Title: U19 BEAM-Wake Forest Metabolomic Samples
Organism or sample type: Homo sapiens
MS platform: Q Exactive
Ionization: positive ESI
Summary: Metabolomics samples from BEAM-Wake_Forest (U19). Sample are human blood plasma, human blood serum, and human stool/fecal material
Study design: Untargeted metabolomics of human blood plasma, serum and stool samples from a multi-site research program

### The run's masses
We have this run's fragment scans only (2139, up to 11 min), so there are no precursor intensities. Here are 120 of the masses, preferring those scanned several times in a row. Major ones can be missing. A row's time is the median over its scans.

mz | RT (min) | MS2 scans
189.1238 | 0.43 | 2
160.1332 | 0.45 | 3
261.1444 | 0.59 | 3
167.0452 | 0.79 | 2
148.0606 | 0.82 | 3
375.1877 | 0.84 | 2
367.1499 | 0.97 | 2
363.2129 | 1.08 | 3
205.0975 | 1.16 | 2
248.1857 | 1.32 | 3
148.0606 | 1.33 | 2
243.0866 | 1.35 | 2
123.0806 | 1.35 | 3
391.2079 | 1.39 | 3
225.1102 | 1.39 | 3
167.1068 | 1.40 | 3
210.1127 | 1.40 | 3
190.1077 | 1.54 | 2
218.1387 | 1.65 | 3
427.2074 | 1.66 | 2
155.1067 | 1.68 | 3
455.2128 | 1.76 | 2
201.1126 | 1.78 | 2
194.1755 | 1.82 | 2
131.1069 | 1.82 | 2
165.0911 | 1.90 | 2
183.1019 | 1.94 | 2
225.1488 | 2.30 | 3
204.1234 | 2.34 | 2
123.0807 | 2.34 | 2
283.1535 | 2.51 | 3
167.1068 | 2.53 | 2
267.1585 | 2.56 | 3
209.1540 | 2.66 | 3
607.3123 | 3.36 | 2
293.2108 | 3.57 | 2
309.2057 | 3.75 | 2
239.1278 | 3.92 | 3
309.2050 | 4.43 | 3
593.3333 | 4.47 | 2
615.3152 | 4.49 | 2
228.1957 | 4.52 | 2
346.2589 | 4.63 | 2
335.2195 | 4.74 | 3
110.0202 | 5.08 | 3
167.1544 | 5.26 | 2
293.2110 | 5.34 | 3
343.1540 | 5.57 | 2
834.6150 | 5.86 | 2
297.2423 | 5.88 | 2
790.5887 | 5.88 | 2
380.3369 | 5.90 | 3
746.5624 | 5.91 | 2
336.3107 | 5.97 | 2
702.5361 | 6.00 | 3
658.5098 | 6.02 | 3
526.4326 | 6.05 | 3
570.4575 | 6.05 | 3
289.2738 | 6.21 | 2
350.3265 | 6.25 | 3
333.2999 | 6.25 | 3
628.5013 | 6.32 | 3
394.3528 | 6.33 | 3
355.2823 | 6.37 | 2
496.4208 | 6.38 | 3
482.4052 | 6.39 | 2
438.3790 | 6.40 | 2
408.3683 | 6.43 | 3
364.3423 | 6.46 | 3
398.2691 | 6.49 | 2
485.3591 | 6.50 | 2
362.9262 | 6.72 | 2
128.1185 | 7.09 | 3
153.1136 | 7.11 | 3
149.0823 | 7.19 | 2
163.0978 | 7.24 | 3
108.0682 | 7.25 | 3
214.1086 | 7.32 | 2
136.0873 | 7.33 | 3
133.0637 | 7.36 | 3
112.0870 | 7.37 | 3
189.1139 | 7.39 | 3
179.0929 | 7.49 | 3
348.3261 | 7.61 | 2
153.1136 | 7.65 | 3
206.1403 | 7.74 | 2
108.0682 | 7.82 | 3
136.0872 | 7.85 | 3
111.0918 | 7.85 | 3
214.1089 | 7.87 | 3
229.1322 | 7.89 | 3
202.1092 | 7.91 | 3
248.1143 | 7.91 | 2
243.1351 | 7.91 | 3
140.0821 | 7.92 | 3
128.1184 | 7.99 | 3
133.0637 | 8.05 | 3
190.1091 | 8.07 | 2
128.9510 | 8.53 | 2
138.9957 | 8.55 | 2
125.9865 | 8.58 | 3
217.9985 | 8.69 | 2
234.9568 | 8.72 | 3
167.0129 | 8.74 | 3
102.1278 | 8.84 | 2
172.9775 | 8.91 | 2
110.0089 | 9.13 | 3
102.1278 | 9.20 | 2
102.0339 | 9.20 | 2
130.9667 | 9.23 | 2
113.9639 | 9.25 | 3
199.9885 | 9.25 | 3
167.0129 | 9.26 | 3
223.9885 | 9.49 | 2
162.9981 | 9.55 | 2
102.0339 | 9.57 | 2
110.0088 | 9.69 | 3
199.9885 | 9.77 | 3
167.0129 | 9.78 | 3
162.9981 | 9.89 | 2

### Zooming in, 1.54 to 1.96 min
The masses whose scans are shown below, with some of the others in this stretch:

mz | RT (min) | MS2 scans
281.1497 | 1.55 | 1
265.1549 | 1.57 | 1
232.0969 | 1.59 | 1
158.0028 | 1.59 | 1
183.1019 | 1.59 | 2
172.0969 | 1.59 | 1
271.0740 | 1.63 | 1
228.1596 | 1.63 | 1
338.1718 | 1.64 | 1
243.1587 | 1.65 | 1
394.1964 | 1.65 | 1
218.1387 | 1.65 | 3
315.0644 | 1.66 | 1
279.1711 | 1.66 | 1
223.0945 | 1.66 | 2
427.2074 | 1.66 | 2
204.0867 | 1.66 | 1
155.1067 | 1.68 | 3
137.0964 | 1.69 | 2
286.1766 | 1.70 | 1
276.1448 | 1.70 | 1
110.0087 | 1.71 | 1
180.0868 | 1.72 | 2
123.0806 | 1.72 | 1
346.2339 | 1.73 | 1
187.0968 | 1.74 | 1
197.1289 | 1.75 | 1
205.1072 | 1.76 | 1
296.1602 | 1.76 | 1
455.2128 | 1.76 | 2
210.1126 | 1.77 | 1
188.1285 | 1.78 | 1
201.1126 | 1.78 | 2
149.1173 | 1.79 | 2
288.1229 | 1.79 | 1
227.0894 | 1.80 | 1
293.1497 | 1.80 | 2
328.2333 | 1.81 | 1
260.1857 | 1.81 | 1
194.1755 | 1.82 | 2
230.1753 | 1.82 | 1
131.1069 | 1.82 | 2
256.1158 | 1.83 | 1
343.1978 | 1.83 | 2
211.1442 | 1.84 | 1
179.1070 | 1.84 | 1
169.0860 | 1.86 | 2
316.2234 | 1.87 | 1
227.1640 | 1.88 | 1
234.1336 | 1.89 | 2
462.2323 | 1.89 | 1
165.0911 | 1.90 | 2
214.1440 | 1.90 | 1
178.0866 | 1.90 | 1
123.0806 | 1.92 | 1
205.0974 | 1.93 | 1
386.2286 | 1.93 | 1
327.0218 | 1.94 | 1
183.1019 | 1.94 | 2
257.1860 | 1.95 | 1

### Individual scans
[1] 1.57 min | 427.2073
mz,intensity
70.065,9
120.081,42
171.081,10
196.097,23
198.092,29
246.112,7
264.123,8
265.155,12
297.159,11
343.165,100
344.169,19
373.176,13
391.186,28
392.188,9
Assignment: Ion C20H31N2O8+, likely [M+H]+ of C20H30N2O8; structure open.
Assigned peaks:
- m/z 70.065 C4H8N+
- m/z 120.081 C8H10N+
- m/z 171.081 C12H11O+
- m/z 196.097 C10H14NO3+
- m/z 198.092 C13H12NO+
- m/z 246.112 C14H16NO3+
- m/z 264.123 C14H18NO4+
- m/z 265.155 C14H21N2O3+
- m/z 297.159 C18H21N2O2+
- m/z 343.165 C19H23N2O4+
- m/z 373.176 C20H25N2O5+ (3 H2O lost)
- m/z 391.186 C20H27N2O6+ (2 H2O lost)
Candidates for C20H30N2O8 [M+H]+, with the chance of each:
- CC(C)C(NC(=O)C(Cc1ccccc1)NCC(=O)C(O)C(O)C(O)CO)C(=O)O (in silico): 0.13
- not listed: 0.87

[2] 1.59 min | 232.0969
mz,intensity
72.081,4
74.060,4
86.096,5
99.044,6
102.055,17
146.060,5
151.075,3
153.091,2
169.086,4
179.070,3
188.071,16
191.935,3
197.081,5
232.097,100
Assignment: Best ion formula, uncertain: C13H14NO3+. This scan alone may not settle the call.
Assigned peaks:
- m/z 74.060 C3H8NO+
- m/z 99.044 C5H7O2+
- m/z 102.055 C4H8NO2+
- m/z 146.060 C9H8NO+ (C4H6O2 lost)
- m/z 151.075 C9H11O2+ (C4H3NO lost)
- m/z 179.070 C10H11O3+ (C3H3N lost)
- m/z 188.071 C11H10NO2+ (C2H4O lost)
- m/z 232.097 precursor

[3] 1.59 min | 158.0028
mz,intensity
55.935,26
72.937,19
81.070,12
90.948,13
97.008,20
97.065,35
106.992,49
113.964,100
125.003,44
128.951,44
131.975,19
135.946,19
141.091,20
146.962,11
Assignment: Likely iron adduct ion: FeC5H10O2+.

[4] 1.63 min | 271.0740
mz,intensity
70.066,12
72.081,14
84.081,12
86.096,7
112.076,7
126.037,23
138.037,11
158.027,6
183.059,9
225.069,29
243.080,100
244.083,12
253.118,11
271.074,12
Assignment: Best ion formula, uncertain: C11H15N2O4S+.
Assigned peaks:
- m/z 70.066 C4H8N+
- m/z 72.081 C4H10N+
- m/z 84.081 C5H10N+
- m/z 86.096 C5H12N+
- m/z 112.076 C6H10NO+
- m/z 126.037 C6H8NS+
- m/z 138.037 C7H8NS+
- m/z 158.027 C6H8NO2S+
- m/z 183.059 C8H11N2OS+ (C3H4O3 lost)
- m/z 225.069 C10H13N2O2S+ (CH2O2 lost)
- m/z 243.080 C10H15N2O3S+ (CO lost)
- m/z 271.074 precursor

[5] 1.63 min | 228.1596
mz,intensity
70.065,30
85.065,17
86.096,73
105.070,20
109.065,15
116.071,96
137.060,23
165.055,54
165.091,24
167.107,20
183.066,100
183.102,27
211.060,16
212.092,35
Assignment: Best ion formula, uncertain: C12H22NO3+.
Assigned peaks:
- m/z 70.065 C4H8N+
- m/z 85.065 C5H9O+
- m/z 86.096 C5H12N+
- m/z 105.070 C8H9+
- m/z 109.065 C7H9O+
- m/z 116.071 C5H10NO2+
- m/z 165.091 C10H13O2+
- m/z 167.107 C10H15O2+ (C2H7NO lost)
- m/z 183.102 C10H15O3+ (C2H7N lost)

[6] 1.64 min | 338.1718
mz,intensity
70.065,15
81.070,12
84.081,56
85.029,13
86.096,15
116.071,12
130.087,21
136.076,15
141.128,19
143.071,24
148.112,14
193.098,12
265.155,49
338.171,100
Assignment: Low-mass fragments fit 148.112 C10H14N+, 143.071 C7H11O3+, 141.128 C9H17O+, 136.076 C8H10NO+, 130.087 C6H12NO2+, 116.071 C5H10NO2+, 86.096 C5H12N+, 85.029 C4H5O2+, 84.081 C5H10N+, 81.070 C6H9+, 70.065 C4H8N+. Formula: undetermined. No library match.

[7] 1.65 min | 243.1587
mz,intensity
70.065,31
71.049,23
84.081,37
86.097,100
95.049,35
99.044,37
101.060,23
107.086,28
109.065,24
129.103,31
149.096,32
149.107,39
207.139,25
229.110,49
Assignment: Losses from the precursor: 2 H2O to 207.139. Low-mass fragments fit 149.107 C9H13N2+, 109.065 C7H9O+, 107.086 C8H11+, 101.060 C5H9O2+, 99.044 C5H7O2+, 95.049 C6H7O+, 86.097 C5H12N+, 84.081 C5H10N+, 71.049 C4H7O+, 70.065 C4H8N+. Formula: undetermined. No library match.

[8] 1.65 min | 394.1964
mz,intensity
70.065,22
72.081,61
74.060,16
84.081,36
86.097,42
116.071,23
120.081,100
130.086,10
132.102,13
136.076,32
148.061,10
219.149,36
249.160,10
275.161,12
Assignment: [M+H]+ of C19H27N3O6; a weak lead is Val-Phe-Glu, CC(C)C(N)C(=O)NC(Cc1ccccc1)C(=O)NC(CCC(=O)O)C(=O)O or something close to it.
Assigned peaks:
- m/z 70.065 C4H8N+
- m/z 72.081 C4H10N+
- m/z 74.060 C3H8NO+
- m/z 84.081 C5H10N+
- m/z 86.097 C5H12N+
- m/z 116.071 C5H10NO2+
- m/z 120.081 C8H10N+
- m/z 130.086 C6H12NO2+
- m/z 132.102 C6H14NO2+
- m/z 136.076 C8H10NO+
- m/z 148.061 C5H10NO4+
- m/z 219.149 C13H19N2O+
- m/z 249.160 C14H21N2O2+
- m/z 275.161 C12H23N2O5+

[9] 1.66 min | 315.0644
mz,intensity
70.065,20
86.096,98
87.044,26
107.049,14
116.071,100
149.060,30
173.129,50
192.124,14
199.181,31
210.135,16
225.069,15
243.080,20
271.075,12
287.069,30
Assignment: Ion C12H15N2O6S+, likely [M+H]+ of C12H14N2O6S; structure open.
Assigned peaks:
- m/z 70.065 C4H8N+
- m/z 87.044 C4H7O2+
- m/z 107.049 C7H7O+
- m/z 116.071 C5H10NO2+
- m/z 149.060 C9H9O2+
- m/z 225.069 C10H13N2O2S+ (C2H2O4 lost)
- m/z 243.080 C10H15N2O3S+ (C2O3 lost)
- m/z 271.075 C11H15N2O4S+ (CO2 lost)
- m/z 287.069 C11H15N2O5S+ (CO lost)

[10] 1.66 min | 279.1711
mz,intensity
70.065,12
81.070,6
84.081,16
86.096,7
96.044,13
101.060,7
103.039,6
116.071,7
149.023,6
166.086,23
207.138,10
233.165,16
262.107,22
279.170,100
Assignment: Best ion formula, uncertain: C15H23N2O3+. This scan alone may not settle the call.
Assigned peaks:
- m/z 70.065 C4H8N+
- m/z 81.070 C6H9+
- m/z 84.081 C5H10N+
- m/z 86.096 C5H12N+
- m/z 96.044 C5H6NO+
- m/z 101.060 C5H9O2+
- m/z 103.039 C4H7O3+
- m/z 116.071 C5H10NO2+
- m/z 149.023 C8H5O3+
- m/z 166.086 C9H12NO2+
- m/z 207.138 C13H19O2+ (C2H4N2O lost)
- m/z 233.165 C14H21N2O+ (CH2O2 lost)
- m/z 279.170 precursor
Candidates for C15H22N2O3 [M+H]+, with the chance of each:
- H-Ile-Phe, CCC(C)C(N)C(=O)NC(Cc1ccccc1)C(=O)O: 0.10
- H-Leu-Phe-OH, CC(C)CC(N)C(=O)NC(Cc1ccccc1)C(=O)O: 0.05
- not listed: 0.85

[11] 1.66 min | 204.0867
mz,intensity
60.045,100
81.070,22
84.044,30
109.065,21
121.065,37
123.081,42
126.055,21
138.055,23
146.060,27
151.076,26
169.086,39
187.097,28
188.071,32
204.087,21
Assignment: Ion formula C8H14NO5+; adduct and structure open.
Assigned peaks:
- m/z 60.045 C2H6NO+
- m/z 81.070 C6H9+
- m/z 84.044 C4H6NO+
- m/z 109.065 C7H9O+ (CH5NO4 lost)
- m/z 126.055 C6H8NO2+ (C2H6O3 lost)
- m/z 138.055 C7H8NO2+
- m/z 204.087 precursor
Candidates, with the chance of each:
- CC1=NC2C(O1)OC(CO)C(O)C2O as [M+H]+: 0.07
- N-Acetyl-glucopyranosylamine, CC(=O)NC1OC(CO)C(O)C(O)C1O as [M+H-H2O]+: 0.06
- N-acetylglucosamine, CC(=O)NC1C(O)OC(CO)C(O)C1O as [M+H-H2O]+: 0.04
- not listed: 0.83

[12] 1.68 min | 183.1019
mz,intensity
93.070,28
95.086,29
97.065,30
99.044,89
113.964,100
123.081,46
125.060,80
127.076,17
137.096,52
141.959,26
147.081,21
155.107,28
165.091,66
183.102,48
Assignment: Ion C10H15O3+, likely [M+H]+ of C10H14O3; structure open.
Assigned peaks:
- m/z 93.070 C7H9+ (C3H6O3 lost)
- m/z 95.086 C7H11+ (C3H4O3 lost)
- m/z 97.065 C6H9O+ (C4H6O2 lost)
- m/z 99.044 C5H7O2+ (C5H8O lost)
- m/z 123.081 C8H11O+ (C2H4O2 lost)
- m/z 125.060 C7H9O2+ (C3H6O lost)
- m/z 127.076 C7H11O2+ (C3H4O lost)
- m/z 137.096 C9H13O+ (CH2O2 lost)
- m/z 147.081 C10H11O+ (2 H2O lost)
- m/z 155.107 C9H15O2+ (CO lost)
- m/z 165.091 C10H13O2+ (H2O lost)
- m/z 183.102 precursor

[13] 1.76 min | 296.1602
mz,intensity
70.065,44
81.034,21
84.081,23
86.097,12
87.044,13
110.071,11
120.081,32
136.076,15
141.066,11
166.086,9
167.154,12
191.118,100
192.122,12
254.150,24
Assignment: Ion C14H22N3O4+, likely [M+NH4]+ of C14H18N2O4; structure open.
Assigned peaks:
- m/z 70.065 C4H8N+
- m/z 81.034 C5H5O+
- m/z 84.081 C5H10N+
- m/z 86.097 C5H12N+
- m/z 87.044 C4H7O2+
- m/z 110.071 C5H8N3+
- m/z 120.081 C8H10N+
- m/z 136.076 C8H10NO+
- m/z 141.066 C6H9N2O2+
- m/z 166.086 C9H12NO2+
- m/z 167.154 C10H19N2+
- m/z 191.118 C11H15N2O+
- m/z 254.150 C12H20N3O3+ (C2H2O lost)
Candidates for C14H18N2O4 [M+NH4]+, with the chance of each:
- 2-(2-acetamidopropanoylamino)-3-phenylpropanoic acid, CC(=O)NC(C)C(=O)NC(Cc1ccccc1)C(=O)O: 0.10
- not listed: 0.90

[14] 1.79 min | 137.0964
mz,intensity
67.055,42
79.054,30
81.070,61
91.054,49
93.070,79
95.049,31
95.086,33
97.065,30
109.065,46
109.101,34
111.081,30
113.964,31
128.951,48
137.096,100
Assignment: Losses from the precursor: CO to 109.101, C2H4 to 109.065, C2H2O to 95.086, C2H6O to 91.054. Low-mass fragments fit 111.081 C7H11O+, 109.101 C8H13+, 109.065 C7H9O+, 97.065 C6H9O+, 95.086 C7H11+, 95.049 C6H7O+, 93.070 C7H9+, 91.054 C7H7+, 81.070 C6H9+, 79.054 C6H7+, 67.055 C5H7+. Formula: undetermined. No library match.

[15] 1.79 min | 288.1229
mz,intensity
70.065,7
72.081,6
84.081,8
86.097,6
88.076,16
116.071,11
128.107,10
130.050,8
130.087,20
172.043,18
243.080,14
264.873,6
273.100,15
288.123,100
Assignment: Best ion formula, uncertain: C16H18NO4+. This scan alone may not settle the call.
Assigned peaks:
- m/z 70.065 C4H8N+
- m/z 72.081 C4H10N+
- m/z 84.081 C5H10N+
- m/z 86.097 C5H12N+
- m/z 88.076 C4H10NO+
- m/z 116.071 C5H10NO2+
- m/z 130.050 C5H8NO3+
- m/z 130.087 C6H12NO2+
- m/z 273.100 C15H15NO4+•
- m/z 288.123 precursor

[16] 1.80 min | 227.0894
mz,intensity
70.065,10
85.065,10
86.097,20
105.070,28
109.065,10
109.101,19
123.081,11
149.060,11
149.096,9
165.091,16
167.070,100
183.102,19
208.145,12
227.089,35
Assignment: Low-mass fragments fit 85.065 C5H9O+, 70.065 C4H8N+. Formula: undetermined. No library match.

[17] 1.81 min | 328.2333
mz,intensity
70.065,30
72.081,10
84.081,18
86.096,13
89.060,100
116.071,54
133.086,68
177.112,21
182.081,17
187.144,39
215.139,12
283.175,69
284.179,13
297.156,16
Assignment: Best ion formula, uncertain: C14H34NO7+.
Assigned peaks:
- m/z 89.060 C4H9O2+
- m/z 133.086 C6H13O3+
- m/z 177.112 C8H17O4+
- m/z 283.175 C12H27O7+ (C2H7N lost)

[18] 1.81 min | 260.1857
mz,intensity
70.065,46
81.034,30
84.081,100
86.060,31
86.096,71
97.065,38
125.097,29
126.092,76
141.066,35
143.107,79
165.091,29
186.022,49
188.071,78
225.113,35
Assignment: Best ion formula, uncertain: C13H26NO4+. This scan alone may not settle the call.
Assigned peaks:
- m/z 70.065 C4H8N+
- m/z 81.034 C5H5O+
- m/z 84.081 C5H10N+
- m/z 86.060 C4H8NO+
- m/z 86.096 C5H12N+
- m/z 97.065 C6H9O+
- m/z 125.097 C8H13O+
- m/z 126.092 C7H12NO+
- m/z 143.107 C8H15O2+
- m/z 165.091 C10H13O2+

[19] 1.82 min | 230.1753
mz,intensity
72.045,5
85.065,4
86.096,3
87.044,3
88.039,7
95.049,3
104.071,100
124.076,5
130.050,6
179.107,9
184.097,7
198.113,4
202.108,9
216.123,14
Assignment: Ion C12H24NO3+, likely [M+H]+ of C12H23NO3; structure open. Class: Carboxylic acids and derivatives.
Assigned peaks:
- m/z 72.045 C3H6NO+
- m/z 85.065 C5H9O+
- m/z 88.039 C3H6NO2+
- m/z 104.071 C4H10NO2+
- m/z 124.076 C7H10NO+
- m/z 130.050 C5H8NO3+

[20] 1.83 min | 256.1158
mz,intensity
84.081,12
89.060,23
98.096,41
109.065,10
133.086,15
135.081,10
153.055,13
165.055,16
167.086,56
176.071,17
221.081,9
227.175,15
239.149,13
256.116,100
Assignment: Best ion formula, uncertain: C16H18NS+. This scan alone may not settle the call.

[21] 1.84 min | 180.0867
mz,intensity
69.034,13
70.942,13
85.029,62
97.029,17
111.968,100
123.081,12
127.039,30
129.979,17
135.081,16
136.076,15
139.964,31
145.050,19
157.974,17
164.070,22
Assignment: Ion C6H14NO5+, likely [M+NH4]+ of C6H10O5; structure open. Much of the strong signal is not assigned to this ion.

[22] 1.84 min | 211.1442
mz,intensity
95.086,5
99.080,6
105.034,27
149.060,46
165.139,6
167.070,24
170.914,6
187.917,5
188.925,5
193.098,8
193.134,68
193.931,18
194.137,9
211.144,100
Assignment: Ion formula C11H19N2O2+; adduct and structure open.

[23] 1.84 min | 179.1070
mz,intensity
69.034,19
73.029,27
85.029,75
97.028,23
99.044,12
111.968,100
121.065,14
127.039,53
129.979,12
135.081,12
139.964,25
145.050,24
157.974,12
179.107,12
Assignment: Low-mass fragments fit 135.081 C9H11O+, 121.065 C8H9O+, 99.044 C5H7O2+, 97.028 C5H5O2+, 85.029 C4H5O2+, 73.029 C3H5O2+, 69.034 C4H5O+. Formula: undetermined. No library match.

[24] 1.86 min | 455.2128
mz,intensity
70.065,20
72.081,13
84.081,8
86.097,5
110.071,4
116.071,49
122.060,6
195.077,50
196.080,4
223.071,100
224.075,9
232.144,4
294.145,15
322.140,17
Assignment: Low-mass fragments fit 122.060 C7H8NO+, 116.071 C5H10NO2+, 84.081 C5H10N+, 72.081 C4H10N+, 70.065 C4H8N+. Formula: undetermined. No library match.

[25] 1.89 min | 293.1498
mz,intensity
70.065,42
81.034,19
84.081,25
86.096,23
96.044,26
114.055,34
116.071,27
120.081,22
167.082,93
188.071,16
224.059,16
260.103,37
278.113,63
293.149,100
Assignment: Best ion formula, uncertain: C15H21N2O4+.
Assigned peaks:
- m/z 70.065 C4H8N+
- m/z 81.034 C5H5O+
- m/z 84.081 C5H10N+
- m/z 86.096 C5H12N+
- m/z 96.044 C5H6NO+
- m/z 114.055 C5H8NO2+
- m/z 116.071 C5H10NO2+
- m/z 120.081 C8H10N+
- m/z 167.082 C8H11N2O2+
- m/z 188.071 C11H10NO2+
- m/z 293.149 precursor

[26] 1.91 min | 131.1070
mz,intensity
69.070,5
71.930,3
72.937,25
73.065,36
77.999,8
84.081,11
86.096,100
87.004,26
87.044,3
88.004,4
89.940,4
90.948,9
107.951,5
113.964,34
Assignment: Low-mass fragments fit 86.096 C5H12N+, 84.081 C5H10N+, 73.065 C4H9O+. Formula: undetermined. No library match.

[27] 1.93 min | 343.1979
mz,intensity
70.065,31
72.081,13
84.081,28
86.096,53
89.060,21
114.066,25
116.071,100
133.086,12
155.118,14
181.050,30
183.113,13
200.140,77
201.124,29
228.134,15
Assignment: Ion C15H27N4O5+, likely [M+H]+ of C15H26N4O5; structure open.
Assigned peaks:
- m/z 70.065 C4H8N+
- m/z 72.081 C4H10N+
- m/z 84.081 C5H10N+
- m/z 86.096 C5H12N+
- m/z 89.060 C4H9O2+
- m/z 114.066 C4H8N3O+
- m/z 116.071 C5H10NO2+
- m/z 133.086 C6H13O3+
- m/z 155.118 C8H15N2O+
- m/z 181.050 C9H9O4+
- m/z 183.113 C9H15N2O2+
- m/z 200.140 C9H18N3O2+
- m/z 201.124 C9H17N2O3+
- m/z 228.134 C10H18N3O3+

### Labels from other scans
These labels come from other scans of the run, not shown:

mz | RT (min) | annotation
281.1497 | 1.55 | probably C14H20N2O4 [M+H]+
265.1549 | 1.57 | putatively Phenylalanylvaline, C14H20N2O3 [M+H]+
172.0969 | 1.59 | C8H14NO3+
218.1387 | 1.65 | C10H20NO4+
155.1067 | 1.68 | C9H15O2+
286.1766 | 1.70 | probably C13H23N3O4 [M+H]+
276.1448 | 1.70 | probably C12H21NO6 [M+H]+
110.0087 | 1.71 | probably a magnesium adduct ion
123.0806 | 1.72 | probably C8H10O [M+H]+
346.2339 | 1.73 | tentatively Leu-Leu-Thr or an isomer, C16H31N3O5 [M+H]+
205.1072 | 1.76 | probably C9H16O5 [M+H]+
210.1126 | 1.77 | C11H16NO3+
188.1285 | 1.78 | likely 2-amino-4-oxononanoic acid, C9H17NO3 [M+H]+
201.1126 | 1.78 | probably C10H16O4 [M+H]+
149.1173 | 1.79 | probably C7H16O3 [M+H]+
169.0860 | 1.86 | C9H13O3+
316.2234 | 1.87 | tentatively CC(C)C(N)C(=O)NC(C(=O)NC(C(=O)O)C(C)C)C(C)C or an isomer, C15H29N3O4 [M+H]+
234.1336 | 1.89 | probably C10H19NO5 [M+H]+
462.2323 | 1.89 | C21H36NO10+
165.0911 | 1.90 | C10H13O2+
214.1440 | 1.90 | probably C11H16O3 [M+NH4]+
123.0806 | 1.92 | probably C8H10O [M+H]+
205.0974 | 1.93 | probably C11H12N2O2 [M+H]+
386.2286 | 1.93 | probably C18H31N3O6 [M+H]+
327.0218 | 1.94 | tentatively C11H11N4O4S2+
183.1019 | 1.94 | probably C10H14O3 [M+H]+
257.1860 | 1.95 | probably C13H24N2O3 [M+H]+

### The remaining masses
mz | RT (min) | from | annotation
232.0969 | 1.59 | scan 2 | tentatively C13H14NO3+
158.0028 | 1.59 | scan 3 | probably an iron adduct ion
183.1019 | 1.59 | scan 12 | probably C10H14O3 [M+H]+
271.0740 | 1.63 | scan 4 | tentatively C11H15N2O4S+
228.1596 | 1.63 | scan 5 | tentatively C12H22NO3+
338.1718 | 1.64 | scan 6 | unassigned
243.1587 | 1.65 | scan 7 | unassigned
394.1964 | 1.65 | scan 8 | tentatively Val-Phe-Glu or an isomer, C19H27N3O6 [M+H]+
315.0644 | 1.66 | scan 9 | probably C12H14N2O6S [M+H]+
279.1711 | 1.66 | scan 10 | tentatively C15H23N2O3+
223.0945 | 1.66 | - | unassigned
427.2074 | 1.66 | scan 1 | probably C20H30N2O8 [M+H]+
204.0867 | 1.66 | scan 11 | C8H14NO5+
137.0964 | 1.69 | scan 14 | unassigned
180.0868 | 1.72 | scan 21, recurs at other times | probably C6H10O5 [M+NH4]+ (the spectrum may be mixed) (perhaps background, or a peak's tail)
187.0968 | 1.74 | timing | probably [M+H-H2O]+ of the molecule that gives 205.1072 (C9H16O5)
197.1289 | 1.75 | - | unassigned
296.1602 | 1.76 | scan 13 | probably C14H18N2O4 [M+NH4]+
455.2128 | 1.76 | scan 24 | unassigned
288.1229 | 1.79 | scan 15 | tentatively C16H18NO4+
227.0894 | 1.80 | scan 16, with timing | probably [M+Na]+ of the molecule that gives 205.1072 (C9H16O5)
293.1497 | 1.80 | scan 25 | tentatively C15H21N2O4+
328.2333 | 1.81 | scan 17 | tentatively C14H34NO7+
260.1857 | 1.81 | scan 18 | tentatively C13H26NO4+
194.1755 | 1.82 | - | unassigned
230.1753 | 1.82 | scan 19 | probably C12H23NO3 [M+H]+
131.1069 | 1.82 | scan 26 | unassigned
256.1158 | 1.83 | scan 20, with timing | tentatively C16H18NS+, though it may just be [M+Na]+ of the molecule that gives 234.1336 (C10H19NO5)
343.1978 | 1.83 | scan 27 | probably C15H26N4O5 [M+H]+
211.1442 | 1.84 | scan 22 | probably C11H19N2O2+
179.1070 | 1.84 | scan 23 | unassigned
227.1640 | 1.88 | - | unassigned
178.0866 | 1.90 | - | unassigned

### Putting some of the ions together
- At 1.76 min, 3 masses probably come from one molecule, C9H16O5: 205.1072 [M+H]+, 227.0894 [M+Na]+ and 187.0968 [M+H-H2O]+.